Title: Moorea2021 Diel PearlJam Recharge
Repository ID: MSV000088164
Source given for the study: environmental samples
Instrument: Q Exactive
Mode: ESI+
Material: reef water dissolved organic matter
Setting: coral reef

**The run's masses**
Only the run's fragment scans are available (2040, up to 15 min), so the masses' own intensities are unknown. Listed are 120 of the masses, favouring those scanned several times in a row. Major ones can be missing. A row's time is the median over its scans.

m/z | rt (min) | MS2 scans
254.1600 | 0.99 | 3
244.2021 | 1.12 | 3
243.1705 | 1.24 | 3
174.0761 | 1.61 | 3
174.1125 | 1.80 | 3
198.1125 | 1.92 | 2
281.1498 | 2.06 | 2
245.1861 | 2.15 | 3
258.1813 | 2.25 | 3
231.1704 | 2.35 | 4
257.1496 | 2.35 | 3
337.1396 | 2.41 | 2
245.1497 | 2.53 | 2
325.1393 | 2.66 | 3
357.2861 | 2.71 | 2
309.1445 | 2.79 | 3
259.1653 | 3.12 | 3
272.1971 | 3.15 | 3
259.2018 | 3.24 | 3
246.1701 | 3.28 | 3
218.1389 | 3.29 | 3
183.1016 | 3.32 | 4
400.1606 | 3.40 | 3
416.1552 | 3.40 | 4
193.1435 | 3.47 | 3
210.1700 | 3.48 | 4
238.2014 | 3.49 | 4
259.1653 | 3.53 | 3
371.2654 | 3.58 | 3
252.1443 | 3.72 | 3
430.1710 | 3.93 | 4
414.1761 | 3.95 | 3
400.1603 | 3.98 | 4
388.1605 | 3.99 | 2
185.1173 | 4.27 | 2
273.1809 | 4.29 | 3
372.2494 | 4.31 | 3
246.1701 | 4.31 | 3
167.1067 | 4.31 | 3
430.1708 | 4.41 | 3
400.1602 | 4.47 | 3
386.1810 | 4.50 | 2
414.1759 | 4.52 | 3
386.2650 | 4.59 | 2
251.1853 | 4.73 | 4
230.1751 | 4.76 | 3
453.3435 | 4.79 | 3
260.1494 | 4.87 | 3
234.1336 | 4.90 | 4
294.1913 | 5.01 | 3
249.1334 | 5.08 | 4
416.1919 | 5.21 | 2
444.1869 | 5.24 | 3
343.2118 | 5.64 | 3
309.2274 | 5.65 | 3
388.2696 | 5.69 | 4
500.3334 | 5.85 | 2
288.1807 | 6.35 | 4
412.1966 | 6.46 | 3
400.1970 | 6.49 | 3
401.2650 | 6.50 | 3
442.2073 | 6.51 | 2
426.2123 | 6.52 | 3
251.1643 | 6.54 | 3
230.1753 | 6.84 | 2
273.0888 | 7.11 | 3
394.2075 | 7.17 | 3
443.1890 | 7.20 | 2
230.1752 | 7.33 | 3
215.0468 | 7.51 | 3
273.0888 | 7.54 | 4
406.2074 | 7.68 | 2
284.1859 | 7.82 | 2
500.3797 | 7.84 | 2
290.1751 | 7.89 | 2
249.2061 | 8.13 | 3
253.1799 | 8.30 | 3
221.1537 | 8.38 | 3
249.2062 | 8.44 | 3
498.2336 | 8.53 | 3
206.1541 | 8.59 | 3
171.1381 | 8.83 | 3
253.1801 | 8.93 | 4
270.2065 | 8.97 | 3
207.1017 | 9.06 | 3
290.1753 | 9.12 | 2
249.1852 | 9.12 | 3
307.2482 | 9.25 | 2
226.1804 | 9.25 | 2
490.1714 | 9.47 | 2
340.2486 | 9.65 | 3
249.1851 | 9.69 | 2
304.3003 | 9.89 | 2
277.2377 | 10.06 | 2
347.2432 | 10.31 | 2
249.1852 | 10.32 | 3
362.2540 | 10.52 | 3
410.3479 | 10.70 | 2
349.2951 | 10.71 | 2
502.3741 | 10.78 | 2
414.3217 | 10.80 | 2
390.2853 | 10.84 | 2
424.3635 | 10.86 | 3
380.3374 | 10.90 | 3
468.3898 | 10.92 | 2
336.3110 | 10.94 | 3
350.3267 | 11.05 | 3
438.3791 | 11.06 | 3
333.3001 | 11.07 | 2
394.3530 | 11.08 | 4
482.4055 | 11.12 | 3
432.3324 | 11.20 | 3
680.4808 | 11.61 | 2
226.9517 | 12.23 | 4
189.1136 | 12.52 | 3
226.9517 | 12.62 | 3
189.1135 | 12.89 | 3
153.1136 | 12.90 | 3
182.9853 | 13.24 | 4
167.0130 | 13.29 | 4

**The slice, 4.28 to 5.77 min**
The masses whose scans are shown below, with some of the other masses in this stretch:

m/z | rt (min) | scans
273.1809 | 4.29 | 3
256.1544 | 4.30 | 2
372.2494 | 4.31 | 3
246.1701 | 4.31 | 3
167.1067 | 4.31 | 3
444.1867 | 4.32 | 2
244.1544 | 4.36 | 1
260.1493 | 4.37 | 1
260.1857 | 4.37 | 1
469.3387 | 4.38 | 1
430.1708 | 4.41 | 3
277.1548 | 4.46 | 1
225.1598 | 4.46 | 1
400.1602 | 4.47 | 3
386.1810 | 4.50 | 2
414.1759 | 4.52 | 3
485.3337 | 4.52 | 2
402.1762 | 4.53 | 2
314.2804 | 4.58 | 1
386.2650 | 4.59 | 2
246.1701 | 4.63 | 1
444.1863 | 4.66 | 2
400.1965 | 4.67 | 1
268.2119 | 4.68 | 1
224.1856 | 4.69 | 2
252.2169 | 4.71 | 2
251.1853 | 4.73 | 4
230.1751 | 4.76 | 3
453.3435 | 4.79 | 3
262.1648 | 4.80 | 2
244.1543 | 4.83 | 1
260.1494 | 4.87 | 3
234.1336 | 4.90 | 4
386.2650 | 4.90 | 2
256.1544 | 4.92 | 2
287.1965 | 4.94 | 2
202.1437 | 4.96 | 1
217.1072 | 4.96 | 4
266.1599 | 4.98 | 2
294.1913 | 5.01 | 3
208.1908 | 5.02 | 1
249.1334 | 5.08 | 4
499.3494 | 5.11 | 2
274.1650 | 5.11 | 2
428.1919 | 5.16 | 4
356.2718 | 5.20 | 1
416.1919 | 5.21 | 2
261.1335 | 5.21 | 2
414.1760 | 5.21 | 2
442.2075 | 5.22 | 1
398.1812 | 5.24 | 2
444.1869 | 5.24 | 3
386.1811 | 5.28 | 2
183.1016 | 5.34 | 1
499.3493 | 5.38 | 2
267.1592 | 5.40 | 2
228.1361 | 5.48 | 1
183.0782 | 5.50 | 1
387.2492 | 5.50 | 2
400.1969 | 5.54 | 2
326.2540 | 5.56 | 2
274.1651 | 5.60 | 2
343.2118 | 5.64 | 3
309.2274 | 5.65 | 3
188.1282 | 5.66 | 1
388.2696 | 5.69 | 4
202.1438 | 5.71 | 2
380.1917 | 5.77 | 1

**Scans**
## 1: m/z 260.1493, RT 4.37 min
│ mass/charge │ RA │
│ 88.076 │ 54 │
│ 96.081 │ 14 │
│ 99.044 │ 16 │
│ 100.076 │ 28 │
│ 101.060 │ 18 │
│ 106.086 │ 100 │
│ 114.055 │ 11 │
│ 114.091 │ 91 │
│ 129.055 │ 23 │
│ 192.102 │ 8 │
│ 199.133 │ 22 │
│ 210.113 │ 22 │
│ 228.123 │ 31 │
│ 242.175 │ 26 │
The ion is C12H22NO5+. (p = 1.00).
Assigned peaks:
  88.076 = C4H10NO+
  96.081 = C6H10N+
  99.044 = C5H7O2+
  100.076 = C5H10NO+
  101.060 = C5H9O2+
  106.086 = C4H12NO2+
  114.055 = C5H8NO2+
  114.091 = C6H12NO+
  129.055 = C6H9O3+
  192.102 = C11H14NO2+
  199.133 = C11H19O3+ loss of CH3NO2
  210.113 = C11H16NO3+
  228.123 = C11H18NO4+ loss of CH4O

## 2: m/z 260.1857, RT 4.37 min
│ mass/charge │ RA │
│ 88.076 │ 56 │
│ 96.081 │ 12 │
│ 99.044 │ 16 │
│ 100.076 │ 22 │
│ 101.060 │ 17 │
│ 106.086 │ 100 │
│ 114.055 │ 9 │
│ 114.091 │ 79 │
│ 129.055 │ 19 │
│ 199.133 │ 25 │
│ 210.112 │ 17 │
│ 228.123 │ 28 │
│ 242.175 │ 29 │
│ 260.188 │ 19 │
The ion is C13H26NO4+. (p = 1.00).
Assigned peaks:
  88.076 = C4H10NO+
  96.081 = C6H10N+
  99.044 = C5H7O2+
  100.076 = C5H10NO+
  101.060 = C5H9O2+
  106.086 = C4H12NO2+
  114.055 = C5H8NO2+
  114.091 = C6H12NO+
  129.055 = C6H9O3+
  199.133 = C11H19O3+ loss of C2H7NO
  242.175 = C13H24NO3+ loss of H2O
  260.188 = precursor

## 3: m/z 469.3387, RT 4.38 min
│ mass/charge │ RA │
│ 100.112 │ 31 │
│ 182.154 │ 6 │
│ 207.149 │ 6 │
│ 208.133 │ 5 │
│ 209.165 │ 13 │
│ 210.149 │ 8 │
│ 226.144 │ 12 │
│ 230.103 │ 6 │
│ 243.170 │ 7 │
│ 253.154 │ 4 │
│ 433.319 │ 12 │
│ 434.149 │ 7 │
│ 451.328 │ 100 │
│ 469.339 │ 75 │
Ion C24H45N4O5+, likely [M+H]+ of C24H44N4O5; structure open. (p = 0.94). Likely class: Lactams.
Assigned peaks:
  100.112 = C6H14N+
  182.154 = C11H20NO+
  207.149 = C12H19N2O+
  208.133 = C12H18NO2+
  209.165 = C12H21N2O+
  210.149 = C12H20NO2+
  226.144 = C12H20NO3+
  230.103 = C10H16NO5+
  243.170 = C12H23N2O3+
  253.154 = C13H21N2O3+
  451.328 = C24H43N4O4+ loss of H2O
  469.339 = precursor

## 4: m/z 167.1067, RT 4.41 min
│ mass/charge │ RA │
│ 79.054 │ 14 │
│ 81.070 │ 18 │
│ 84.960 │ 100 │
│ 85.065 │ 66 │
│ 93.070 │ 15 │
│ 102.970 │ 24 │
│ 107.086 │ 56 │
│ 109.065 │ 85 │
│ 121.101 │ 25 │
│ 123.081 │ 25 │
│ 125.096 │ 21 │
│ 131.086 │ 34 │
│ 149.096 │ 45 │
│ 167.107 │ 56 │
Ion C10H15O2+, likely [M+H]+ of C10H14O2; structure open. (p = 0.83).
Assigned peaks:
  79.054 = C6H7+ loss of C4H8O2
  81.070 = C6H9+ loss of C4H6O2
  85.065 = C5H9O+ loss of C5H6O
  93.070 = C7H9+ loss of C3H6O2
  107.086 = C8H11+ loss of C2H4O2
  109.065 = C7H9O+ loss of C3H6O
  121.101 = C9H13+ loss of CH2O2
  123.081 = C8H11O+ loss of C2H4O
  125.096 = C8H13O+ loss of C2H2O
  131.086 = C10H11+ loss of 2 H2O
  149.096 = C10H13O+ loss of H2O
  167.107 = precursor

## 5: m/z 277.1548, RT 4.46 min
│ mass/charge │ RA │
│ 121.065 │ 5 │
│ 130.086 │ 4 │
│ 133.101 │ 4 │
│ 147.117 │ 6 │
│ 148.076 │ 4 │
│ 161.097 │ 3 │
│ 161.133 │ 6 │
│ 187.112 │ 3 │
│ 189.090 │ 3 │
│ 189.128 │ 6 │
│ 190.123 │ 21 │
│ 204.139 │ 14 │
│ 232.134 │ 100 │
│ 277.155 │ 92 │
Ion C15H21N2O3+, likely [M+H]+ of C15H20N2O3; structure open. (p = 0.88).
Assigned peaks:
  121.065 = C8H9O+
  130.086 = C6H12NO2+
  147.117 = C11H15+
  148.076 = C9H10NO+
  161.133 = C12H17+
  189.128 = C13H17O+ loss of C2H4N2O2
  190.123 = C12H16NO+ loss of C3H5NO2
  204.139 = C13H18NO+ loss of C2H3NO2
  232.134 = C14H18NO2+ loss of CH3NO
  277.155 = precursor

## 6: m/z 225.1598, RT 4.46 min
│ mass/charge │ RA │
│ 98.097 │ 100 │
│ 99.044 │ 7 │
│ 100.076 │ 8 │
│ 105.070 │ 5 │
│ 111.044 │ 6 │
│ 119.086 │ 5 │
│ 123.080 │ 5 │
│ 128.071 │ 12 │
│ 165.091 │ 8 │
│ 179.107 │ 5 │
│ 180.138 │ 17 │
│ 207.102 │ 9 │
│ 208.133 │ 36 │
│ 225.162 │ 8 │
The ion is C12H21N2O2+. (p = 0.99).
Assigned peaks:
  98.097 = C6H12N+
  99.044 = C5H7O2+
  100.076 = C5H10NO+
  105.070 = C8H9+
  111.044 = C6H7O2+
  119.086 = C9H11+
  123.080 = C8H11O+
  128.071 = C6H10NO2+ loss of C6H11N
  165.091 = C10H13O2+ loss of C2H8N2
  179.107 = C11H15O2+ loss of CH6N2
  180.138 = C11H18NO+ loss of CH3NO
  208.133 = C12H18NO2+ loss of NH3
  225.162 = precursor

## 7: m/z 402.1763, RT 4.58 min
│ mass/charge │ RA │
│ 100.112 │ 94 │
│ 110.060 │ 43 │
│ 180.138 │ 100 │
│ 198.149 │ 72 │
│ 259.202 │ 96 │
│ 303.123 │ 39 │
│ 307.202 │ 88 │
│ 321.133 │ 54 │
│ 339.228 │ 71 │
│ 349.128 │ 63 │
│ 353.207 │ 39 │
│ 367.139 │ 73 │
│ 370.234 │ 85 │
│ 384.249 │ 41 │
Best ion formula, uncertain: C18H28NO9+. (p = 0.86).
Assigned peaks:
  180.138 = C11H18NO+
  198.149 = C11H20NO2+
  303.123 = C17H19O5+
  321.133 = C17H21O6+
  349.128 = C18H21O7+ loss of 2 H2O + NH3
  367.139 = C18H23O8+ loss of H2O + NH3

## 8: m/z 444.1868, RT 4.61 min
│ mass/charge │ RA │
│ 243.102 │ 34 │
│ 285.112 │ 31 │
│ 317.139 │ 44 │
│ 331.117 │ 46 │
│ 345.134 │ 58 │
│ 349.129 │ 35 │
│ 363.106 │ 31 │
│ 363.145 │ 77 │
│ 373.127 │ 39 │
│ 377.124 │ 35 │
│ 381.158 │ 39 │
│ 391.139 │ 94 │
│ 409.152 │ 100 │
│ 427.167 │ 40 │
Ion C20H30NO10+, likely [M+NH4]+ of C20H26O10; structure open. (p = 0.96).
Assigned peaks:
  243.102 = C15H15O3+
  285.112 = C17H17O4+
  317.139 = C18H21O5+
  331.117 = C18H19O6+
  345.134 = C19H21O6+
  349.129 = C18H21O7+
  363.145 = C19H23O7+
  377.124 = C19H21O8+
  391.139 = C20H23O8+ loss of 2 H2O + NH3

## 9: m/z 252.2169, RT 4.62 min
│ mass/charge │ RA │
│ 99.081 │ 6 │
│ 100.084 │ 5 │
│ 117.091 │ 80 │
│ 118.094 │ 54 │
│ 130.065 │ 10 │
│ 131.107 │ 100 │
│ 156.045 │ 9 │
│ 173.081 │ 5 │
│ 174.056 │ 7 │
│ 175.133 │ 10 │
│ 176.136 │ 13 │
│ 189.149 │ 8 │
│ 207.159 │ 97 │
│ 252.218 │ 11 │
Ion C12H30NO4+, likely [M+NH4]+ of C12H26O4; structure open. (p = 0.89).
Assigned peaks:
  99.081 = C6H11O+
  117.091 = C6H13O2+
  131.107 = C7H15O2+
  175.133 = C9H19O3+
  189.149 = C10H21O3+
  207.159 = C10H23O4+ loss of C2H7N
  252.218 = precursor

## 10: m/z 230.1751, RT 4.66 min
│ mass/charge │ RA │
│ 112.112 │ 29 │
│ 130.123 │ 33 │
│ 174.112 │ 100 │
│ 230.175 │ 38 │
[M+H]+ of C12H23NO3, probably Icaridin, CCC(C)OC(=O)N1CCCCC1CCO. (p = 0.81). Likely class: Piperidines.
Ranked candidates for C12H23NO3 [M+H]+:
  Icaridin, CCC(C)OC(=O)N1CCCCC1CCO 0.81
  none of these 0.19
Assigned peaks:
  112.112 = C7H14N+
  130.123 = C7H16NO+ from *N1CCCCC1CCO
  174.112 = C8H16NO3+ from *OC(=O)N1CCCCC1CCO
  230.175 = precursor

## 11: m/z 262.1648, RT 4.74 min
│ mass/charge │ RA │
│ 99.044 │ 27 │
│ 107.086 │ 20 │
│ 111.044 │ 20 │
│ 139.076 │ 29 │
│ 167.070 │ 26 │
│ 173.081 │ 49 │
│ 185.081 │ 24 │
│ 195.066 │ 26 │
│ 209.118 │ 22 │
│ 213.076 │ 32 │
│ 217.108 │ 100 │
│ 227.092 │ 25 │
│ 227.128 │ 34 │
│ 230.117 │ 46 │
Best ion formula, uncertain: C12H24NO5+. This scan alone may not settle the call. (p = 0.79).
Assigned peaks:
  99.044 = C5H7O2+
  107.086 = C8H11+
  111.044 = C6H7O2+
  139.076 = C8H11O2+
  167.070 = C9H11O3+
  173.081 = C8H13O4+ loss of C4H11NO
  185.081 = C9H13O4+
  209.118 = C12H17O3+ loss of 2 H2O + NH3
  217.108 = C10H17O5+ loss of C2H7N
  227.128 = C12H19O4+ loss of H2O + NH3

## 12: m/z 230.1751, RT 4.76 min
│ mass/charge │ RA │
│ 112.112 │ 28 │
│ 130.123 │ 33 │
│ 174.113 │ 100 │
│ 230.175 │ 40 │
[M+H]+ of C12H23NO3, probably Icaridin, CCC(C)OC(=O)N1CCCCC1CCO. (p = 0.81).
Ranked candidates for C12H23NO3 [M+H]+:
  Icaridin, CCC(C)OC(=O)N1CCCCC1CCO 0.81
  none of these 0.19
Assigned peaks:
  112.112 = C7H14N+
  130.123 = C7H16NO+ from *N1CCCCC1CCO
  174.113 = C8H16NO3+ from *OC(=O)N1CCCCC1CCO
  230.175 = precursor

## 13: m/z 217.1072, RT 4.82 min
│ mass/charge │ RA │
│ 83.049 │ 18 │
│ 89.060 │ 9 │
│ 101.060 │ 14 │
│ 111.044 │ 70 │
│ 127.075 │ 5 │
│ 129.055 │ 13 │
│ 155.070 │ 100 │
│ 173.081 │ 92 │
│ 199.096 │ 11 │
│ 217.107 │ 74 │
The ion is C10H17O5+. (p = 0.99).
Assigned peaks:
  83.049 = C5H7O+
  89.060 = C4H9O2+
  101.060 = C5H9O2+
  111.044 = C6H7O2+
  127.075 = C7H11O2+ loss of C3H6O3
  129.055 = C6H9O3+ loss of C4H8O2
  155.070 = C8H11O3+ loss of C2H6O2
  173.081 = C8H13O4+ loss of C2H4O
  199.096 = C10H15O4+ loss of H2O
  217.107 = precursor

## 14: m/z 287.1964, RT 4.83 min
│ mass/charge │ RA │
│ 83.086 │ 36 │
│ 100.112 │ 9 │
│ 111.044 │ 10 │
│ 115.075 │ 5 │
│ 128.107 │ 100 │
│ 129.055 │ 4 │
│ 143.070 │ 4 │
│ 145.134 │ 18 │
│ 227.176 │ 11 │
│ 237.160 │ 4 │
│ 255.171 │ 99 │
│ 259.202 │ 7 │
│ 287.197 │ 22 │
The ion is C14H27N2O4+. (p = 1.00).
Assigned peaks:
  83.086 = C6H11+
  100.112 = C6H14N+
  111.044 = C6H7O2+
  115.075 = C6H11O2+
  128.107 = C7H14NO+
  145.134 = C7H17N2O+
  227.176 = C12H23N2O2+ loss of C2H4O2
  255.171 = C13H23N2O3+ loss of CH4O
  259.202 = C13H27N2O3+ loss of CO
  287.197 = precursor

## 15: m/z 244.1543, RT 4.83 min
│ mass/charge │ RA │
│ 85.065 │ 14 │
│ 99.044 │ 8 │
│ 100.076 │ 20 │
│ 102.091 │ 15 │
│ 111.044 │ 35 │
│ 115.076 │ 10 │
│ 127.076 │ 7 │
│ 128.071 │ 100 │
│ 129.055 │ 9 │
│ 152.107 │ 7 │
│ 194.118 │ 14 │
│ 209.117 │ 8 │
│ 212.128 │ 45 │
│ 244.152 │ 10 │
The ion is C12H22NO4+. (p = 1.00).
Assigned peaks:
  85.065 = C5H9O+
  99.044 = C5H7O2+
  100.076 = C5H10NO+
  102.091 = C5H12NO+
  111.044 = C6H7O2+
  115.076 = C6H11O2+
  127.076 = C7H11O2+
  128.071 = C6H10NO2+
  129.055 = C6H9O3+
  152.107 = C9H14NO+ loss of C3H8O3
  194.118 = C11H16NO2+
  209.117 = C12H17O3+ loss of H2O + NH3
  212.128 = C11H18NO3+ loss of CH4O
  244.152 = precursor

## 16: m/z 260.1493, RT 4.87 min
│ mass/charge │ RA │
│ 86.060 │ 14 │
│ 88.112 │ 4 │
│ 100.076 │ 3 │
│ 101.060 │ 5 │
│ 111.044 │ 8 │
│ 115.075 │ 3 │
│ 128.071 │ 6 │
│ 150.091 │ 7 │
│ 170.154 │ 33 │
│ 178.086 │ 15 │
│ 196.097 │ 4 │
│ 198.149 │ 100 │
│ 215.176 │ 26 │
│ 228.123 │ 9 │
Ion C12H22NO5+, likely [M+H]+ of C12H21NO5; structure open. (p = 0.90).
Ranked candidates for C12H21NO5 [M+H]+:
  O=C(O)CCCCCCC(=O)NCCCC(=O)O (in silico) 0.10
  none of these 0.90
Assigned peaks:
  86.060 = C4H8NO+
  101.060 = C5H9O2+
  111.044 = C6H7O2+
  128.071 = C6H10NO2+
  150.091 = C9H12NO+
  170.154 = C10H20NO+ loss of C2H2O4
  178.086 = C10H12NO2+
  196.097 = C10H14NO3+
  198.149 = C11H20NO2+ loss of CH2O3
  228.123 = C11H18NO4+ loss of CH4O

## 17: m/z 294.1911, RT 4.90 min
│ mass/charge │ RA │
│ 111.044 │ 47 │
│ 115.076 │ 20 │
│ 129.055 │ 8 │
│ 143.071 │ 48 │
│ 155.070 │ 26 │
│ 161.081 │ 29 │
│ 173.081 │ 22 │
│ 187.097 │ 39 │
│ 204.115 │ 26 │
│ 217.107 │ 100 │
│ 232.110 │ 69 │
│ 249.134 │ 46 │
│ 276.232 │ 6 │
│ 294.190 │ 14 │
Ion C13H28NO6+, likely [M+NH4]+ of C13H24O6; structure open. This scan alone may not settle the call. (p = 0.76).
Assigned peaks:
  111.044 = C6H7O2+
  115.076 = C6H11O2+
  129.055 = C6H9O3+
  143.071 = C7H11O3+
  155.070 = C8H11O3+
  161.081 = C7H13O4+
  204.115 = C13H16O2+•
  217.107 = C10H17O5+
  249.134 = C11H21O6+ loss of C2H7N
  294.190 = precursor

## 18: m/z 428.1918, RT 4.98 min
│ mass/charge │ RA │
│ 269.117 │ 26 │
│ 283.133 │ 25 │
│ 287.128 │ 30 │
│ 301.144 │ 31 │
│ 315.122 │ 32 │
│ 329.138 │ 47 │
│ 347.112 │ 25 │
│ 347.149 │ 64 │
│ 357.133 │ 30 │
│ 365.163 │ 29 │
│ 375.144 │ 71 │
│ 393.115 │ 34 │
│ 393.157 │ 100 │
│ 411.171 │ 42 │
Ion C20H30NO9+, likely [M+NH4]+ of C20H26O9; structure open. (p = 0.98).
Assigned peaks:
  269.117 = C17H17O3+
  283.133 = C18H19O3+
  287.128 = C17H19O4+
  301.144 = C18H21O4+
  315.122 = C18H19O5+
  329.138 = C19H21O5+
  347.112 = C18H19O7+
  347.149 = C19H23O6+
  357.133 = C20H21O6+
  375.144 = C20H23O7+ loss of 2 H2O + NH3

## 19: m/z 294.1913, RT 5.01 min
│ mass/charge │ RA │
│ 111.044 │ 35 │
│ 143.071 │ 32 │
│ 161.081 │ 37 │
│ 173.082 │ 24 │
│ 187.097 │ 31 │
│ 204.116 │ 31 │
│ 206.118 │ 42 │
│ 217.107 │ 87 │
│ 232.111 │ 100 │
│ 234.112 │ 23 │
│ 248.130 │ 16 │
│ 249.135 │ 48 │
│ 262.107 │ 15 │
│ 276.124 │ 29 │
Best ion formula, uncertain: C13H28NO6+. This scan alone may not settle the call.

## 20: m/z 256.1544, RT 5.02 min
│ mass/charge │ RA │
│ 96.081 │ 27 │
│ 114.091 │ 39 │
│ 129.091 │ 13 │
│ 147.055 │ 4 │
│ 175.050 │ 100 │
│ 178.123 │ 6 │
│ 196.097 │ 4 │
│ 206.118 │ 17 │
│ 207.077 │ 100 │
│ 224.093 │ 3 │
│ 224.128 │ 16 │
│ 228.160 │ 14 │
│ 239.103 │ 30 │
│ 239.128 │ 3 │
Best ion formula, uncertain: C13H22NO4+. Possibly formed in the source. Much of the strong signal is not assigned to this ion.

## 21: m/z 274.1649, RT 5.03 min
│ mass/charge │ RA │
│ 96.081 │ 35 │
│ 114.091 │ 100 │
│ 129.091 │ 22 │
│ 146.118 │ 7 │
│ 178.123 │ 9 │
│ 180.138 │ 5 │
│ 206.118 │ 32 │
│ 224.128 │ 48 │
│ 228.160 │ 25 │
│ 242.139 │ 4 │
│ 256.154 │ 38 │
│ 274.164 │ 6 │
[M+H]+ of C13H23NO5; best candidate, uncertain: 6-[(6-methoxy-6-oxohexyl)amino]-6-oxohexanoic acid, COC(=O)CCCCCNC(=O)CCCCC(=O)O. (p = 0.67).
Ranked candidates for C13H23NO5 [M+H]+:
  6-[(6-methoxy-6-oxohexyl)amino]-6-oxohexanoic acid, COC(=O)CCCCCNC(=O)CCCCC(=O)O 0.67
  none of these 0.33
Assigned peaks:
  96.081 = C6H10N+
  114.091 = C6H12NO+
  129.091 = C7H13O2+
  146.118 = C7H16NO2+
  178.123 = C11H16NO+
  180.138 = C11H18NO+ loss of C2H6O4
  206.118 = C12H16NO2+
  224.128 = C12H18NO3+
  228.160 = C12H22NO3+ loss of CH2O2
  242.139 = C12H20NO4+ loss of CH4O
  256.154 = C13H22NO4+ loss of H2O
  274.164 = precursor

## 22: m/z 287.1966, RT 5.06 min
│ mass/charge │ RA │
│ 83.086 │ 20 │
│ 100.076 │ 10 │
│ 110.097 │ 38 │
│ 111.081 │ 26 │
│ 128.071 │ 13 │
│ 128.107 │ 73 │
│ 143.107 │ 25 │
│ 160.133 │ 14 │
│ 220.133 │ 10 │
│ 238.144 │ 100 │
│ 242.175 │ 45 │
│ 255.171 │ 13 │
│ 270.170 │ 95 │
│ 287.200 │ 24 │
Ion C14H27N2O4+, likely [M+H]+ of C14H26N2O4; structure open. (p = 0.97).
Assigned peaks:
  83.086 = C6H11+
  100.076 = C5H10NO+
  110.097 = C7H12N+
  111.081 = C7H11O+
  128.071 = C6H10NO2+
  128.107 = C7H14NO+
  143.107 = C8H15O2+
  160.133 = C8H18NO2+
  220.133 = C13H18NO2+
  238.144 = C13H20NO3+
  242.175 = C13H24NO3+ loss of CH3NO
  255.171 = C13H23N2O3+ loss of CH4O
  270.170 = C14H24NO4+ loss of NH3
  287.200 = precursor

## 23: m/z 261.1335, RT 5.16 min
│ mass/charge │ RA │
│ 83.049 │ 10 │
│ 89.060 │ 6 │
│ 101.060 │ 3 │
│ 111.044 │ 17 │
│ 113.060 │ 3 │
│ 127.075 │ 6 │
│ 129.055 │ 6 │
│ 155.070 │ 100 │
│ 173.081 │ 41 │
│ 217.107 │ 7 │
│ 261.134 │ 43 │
Probably not a sample metabolite as such: magnesium adduct ion, MgC12H19N3O2+. (p = 0.65)

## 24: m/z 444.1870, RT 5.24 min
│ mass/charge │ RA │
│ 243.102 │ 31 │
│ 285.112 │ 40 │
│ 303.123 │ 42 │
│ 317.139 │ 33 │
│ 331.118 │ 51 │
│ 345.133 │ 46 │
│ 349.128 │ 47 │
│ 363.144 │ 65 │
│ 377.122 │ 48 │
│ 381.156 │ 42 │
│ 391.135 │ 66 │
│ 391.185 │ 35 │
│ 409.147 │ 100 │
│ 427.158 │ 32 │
The ion is C20H30NO10+. (p = 1.00).
Assigned peaks:
  243.102 = C15H15O3+
  285.112 = C17H17O4+
  303.123 = C17H19O5+
  317.139 = C18H21O5+
  331.118 = C18H19O6+
  345.133 = C19H21O6+
  349.128 = C18H21O7+
  363.144 = C19H23O7+
  377.122 = C19H21O8+
  381.156 = C19H25O8+ loss of CH5NO2
  391.185 = C17H29NO9+•

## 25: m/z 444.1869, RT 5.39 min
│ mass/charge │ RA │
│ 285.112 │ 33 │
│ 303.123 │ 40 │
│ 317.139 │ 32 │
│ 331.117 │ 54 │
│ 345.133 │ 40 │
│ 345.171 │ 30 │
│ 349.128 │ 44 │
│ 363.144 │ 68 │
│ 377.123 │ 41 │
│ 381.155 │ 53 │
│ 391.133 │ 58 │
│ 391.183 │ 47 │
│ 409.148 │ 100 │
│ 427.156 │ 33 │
The ion is C20H30NO10+. (p = 1.00).
Assigned peaks:
  285.112 = C17H17O4+
  303.123 = C17H19O5+
  317.139 = C18H21O5+
  331.117 = C18H19O6+
  345.133 = C19H21O6+
  349.128 = C18H21O7+
  363.144 = C19H23O7+
  377.123 = C19H21O8+
  381.155 = C19H25O8+ loss of CH5NO2
  391.183 = C17H29NO9+•

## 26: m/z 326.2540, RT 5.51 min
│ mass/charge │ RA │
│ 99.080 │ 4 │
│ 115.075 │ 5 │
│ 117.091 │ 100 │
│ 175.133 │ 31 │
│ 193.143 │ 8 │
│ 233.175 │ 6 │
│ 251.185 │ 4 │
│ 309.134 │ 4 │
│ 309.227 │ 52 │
Tentatively PPG (5), CC(O)COC(C)COC(C)COC(C)COC(C)CO or a related isomer (C15H32O6, [M+NH4]+). (p = 0.57). Likely class: Organooxygen compounds.
Ranked candidates for C15H32O6 [M+NH4]+:
  PPG (5), CC(O)COC(C)COC(C)COC(C)COC(C)CO 0.33
  OCCCOCCCOCCCOCCCOCCCO 0.22
  CC(O)COCC(C)OCC(C)OCC(C)OCC(C)O (in silico) 0.06
  CC(O)COC(C)COCC(C)OCC(C)OCC(C)O 0.04
  CC(O)COCC(C)OC(C)COCC(C)OC(C)CO 0.03
  none of these 0.32
Assigned peaks:
  115.075 = C6H11O2+
  117.091 = C6H13O2+
  175.133 = C9H19O3+
  193.143 = C9H21O4+
  233.175 = C12H25O4+
  251.185 = C12H27O5+ loss of C3H9NO
  309.227 = C15H33O6+ loss of NH3

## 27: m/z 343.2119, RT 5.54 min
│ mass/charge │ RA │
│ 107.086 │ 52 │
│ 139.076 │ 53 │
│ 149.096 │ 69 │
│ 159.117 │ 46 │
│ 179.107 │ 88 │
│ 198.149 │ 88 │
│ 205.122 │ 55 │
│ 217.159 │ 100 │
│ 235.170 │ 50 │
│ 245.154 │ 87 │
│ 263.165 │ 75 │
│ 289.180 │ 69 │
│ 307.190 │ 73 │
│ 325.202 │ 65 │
Ion C18H31O6+, likely [M+H]+ of C18H30O6; structure open. (p = 0.90).
Assigned peaks:
  107.086 = C8H11+
  139.076 = C8H11O2+
  149.096 = C10H13O+
  159.117 = C12H15+
  179.107 = C11H15O2+
  217.159 = C15H21O+
  235.170 = C15H23O2+
  245.154 = C16H21O2+
  263.165 = C16H23O3+
  289.180 = C18H25O3+ loss of 3 H2O
  307.190 = C18H27O4+ loss of 2 H2O
  325.202 = C18H29O5+ loss of H2O

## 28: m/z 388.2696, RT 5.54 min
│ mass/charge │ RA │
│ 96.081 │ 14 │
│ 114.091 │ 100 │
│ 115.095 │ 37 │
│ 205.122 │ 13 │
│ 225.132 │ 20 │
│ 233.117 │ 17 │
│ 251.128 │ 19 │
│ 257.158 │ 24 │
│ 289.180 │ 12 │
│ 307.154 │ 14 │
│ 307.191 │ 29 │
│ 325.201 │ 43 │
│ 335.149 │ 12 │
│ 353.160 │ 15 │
Fragments with one fitting formula: 114.091 C6H12NO+, 96.081 C6H10N+. No formula scored well. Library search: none.

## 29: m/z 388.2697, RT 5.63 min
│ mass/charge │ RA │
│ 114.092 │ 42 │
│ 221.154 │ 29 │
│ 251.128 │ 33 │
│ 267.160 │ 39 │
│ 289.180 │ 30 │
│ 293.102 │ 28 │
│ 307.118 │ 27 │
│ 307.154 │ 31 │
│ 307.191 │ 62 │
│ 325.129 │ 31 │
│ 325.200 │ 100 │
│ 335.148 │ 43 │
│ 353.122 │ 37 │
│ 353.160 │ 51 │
Best ion formula, uncertain: C20H38NO6+. Much of the strong signal is not assigned to this ion.

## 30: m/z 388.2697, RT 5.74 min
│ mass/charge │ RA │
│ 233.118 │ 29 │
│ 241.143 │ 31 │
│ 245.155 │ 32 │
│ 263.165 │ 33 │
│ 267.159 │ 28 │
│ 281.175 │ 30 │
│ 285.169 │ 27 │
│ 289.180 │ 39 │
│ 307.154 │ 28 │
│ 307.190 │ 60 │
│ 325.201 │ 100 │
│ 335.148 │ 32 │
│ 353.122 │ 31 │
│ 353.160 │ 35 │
Best ion formula, uncertain: C20H38NO6+. Much of the strong signal is not assigned to this ion.

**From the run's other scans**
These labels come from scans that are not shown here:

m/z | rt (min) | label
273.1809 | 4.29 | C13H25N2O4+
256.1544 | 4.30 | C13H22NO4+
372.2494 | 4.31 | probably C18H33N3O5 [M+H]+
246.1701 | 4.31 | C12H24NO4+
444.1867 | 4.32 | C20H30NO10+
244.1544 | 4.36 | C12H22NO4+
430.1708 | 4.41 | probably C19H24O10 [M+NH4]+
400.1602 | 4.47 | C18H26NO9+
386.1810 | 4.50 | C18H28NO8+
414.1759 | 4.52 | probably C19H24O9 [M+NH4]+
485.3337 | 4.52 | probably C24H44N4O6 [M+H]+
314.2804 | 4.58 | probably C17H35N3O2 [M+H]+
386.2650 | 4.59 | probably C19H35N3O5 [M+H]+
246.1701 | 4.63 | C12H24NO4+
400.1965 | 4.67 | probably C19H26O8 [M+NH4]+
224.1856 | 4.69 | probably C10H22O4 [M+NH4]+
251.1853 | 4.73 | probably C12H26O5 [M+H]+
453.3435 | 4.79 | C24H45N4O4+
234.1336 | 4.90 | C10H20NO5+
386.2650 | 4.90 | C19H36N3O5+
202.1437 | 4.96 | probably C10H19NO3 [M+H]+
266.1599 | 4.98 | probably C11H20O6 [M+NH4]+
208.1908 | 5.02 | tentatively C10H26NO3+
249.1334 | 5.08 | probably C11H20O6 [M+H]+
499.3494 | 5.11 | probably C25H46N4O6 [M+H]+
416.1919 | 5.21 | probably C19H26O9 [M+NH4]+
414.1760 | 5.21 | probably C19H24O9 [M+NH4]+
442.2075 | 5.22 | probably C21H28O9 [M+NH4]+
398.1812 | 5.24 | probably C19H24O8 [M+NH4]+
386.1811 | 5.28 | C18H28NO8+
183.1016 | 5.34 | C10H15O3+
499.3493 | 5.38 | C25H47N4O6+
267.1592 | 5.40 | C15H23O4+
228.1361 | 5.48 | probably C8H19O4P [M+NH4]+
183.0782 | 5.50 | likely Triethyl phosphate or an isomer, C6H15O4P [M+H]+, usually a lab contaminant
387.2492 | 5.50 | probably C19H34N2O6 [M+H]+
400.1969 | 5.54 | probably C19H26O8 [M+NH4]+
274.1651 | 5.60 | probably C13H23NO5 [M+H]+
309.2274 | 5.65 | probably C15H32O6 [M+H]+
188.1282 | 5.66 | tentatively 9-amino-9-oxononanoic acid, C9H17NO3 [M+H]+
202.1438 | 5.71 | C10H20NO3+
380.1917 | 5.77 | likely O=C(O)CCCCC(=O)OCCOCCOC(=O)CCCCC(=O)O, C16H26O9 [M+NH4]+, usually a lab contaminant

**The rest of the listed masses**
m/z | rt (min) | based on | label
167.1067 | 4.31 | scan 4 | probably C10H14O2 [M+H]+
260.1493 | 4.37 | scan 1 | C12H22NO5+
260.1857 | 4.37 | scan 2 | C13H26NO4+
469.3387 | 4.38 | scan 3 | probably C24H44N4O5 [M+H]+
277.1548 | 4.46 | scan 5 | probably C15H20N2O3 [M+H]+
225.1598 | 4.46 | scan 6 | C12H21N2O2+
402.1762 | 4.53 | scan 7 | tentatively C18H28NO9+
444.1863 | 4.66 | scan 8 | probably C20H26O10 [M+NH4]+
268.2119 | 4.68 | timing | probably [M+NH4]+ of the molecule that gives 251.1853 (C12H26O5)
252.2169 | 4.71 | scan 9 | probably C12H26O4 [M+NH4]+
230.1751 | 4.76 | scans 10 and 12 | likely Icaridin, C12H23NO3 [M+H]+
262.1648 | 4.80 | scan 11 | tentatively C12H24NO5+
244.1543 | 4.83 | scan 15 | C12H22NO4+
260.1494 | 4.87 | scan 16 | probably C12H21NO5 [M+H]+
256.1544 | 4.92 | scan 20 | tentatively C13H22NO4+ (the spectrum may be mixed)
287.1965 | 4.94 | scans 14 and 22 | probably C14H26N2O4 [M+H]+
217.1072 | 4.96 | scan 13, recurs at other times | C10H17O5+ (perhaps background, or a peak's tail)
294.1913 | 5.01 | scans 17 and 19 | probably C13H24O6 [M+NH4]+
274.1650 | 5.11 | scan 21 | tentatively 6-[(6-methoxy-6-oxohexyl)amino]-6-oxohexanoic acid, C13H23NO5 [M+H]+, usually a lab contaminant
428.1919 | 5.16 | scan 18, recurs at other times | probably C20H26O9 [M+NH4]+ (perhaps background, or a peak's tail)
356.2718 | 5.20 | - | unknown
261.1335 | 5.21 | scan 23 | probably a magnesium adduct ion
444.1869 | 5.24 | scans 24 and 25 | C20H30NO10+
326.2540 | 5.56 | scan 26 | tentatively PPG (5) or an isomer, C15H32O6 [M+NH4]+, usually a lab contaminant
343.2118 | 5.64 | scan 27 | probably C18H30O6 [M+H]+
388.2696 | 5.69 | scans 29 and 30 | tentatively C20H38NO6+ (the spectrum may be mixed)

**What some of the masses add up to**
- At 4.73 min, 2 masses probably come from one molecule, C12H26O5: 251.1853 [M+H]+ and 268.2119 [M+NH4]+.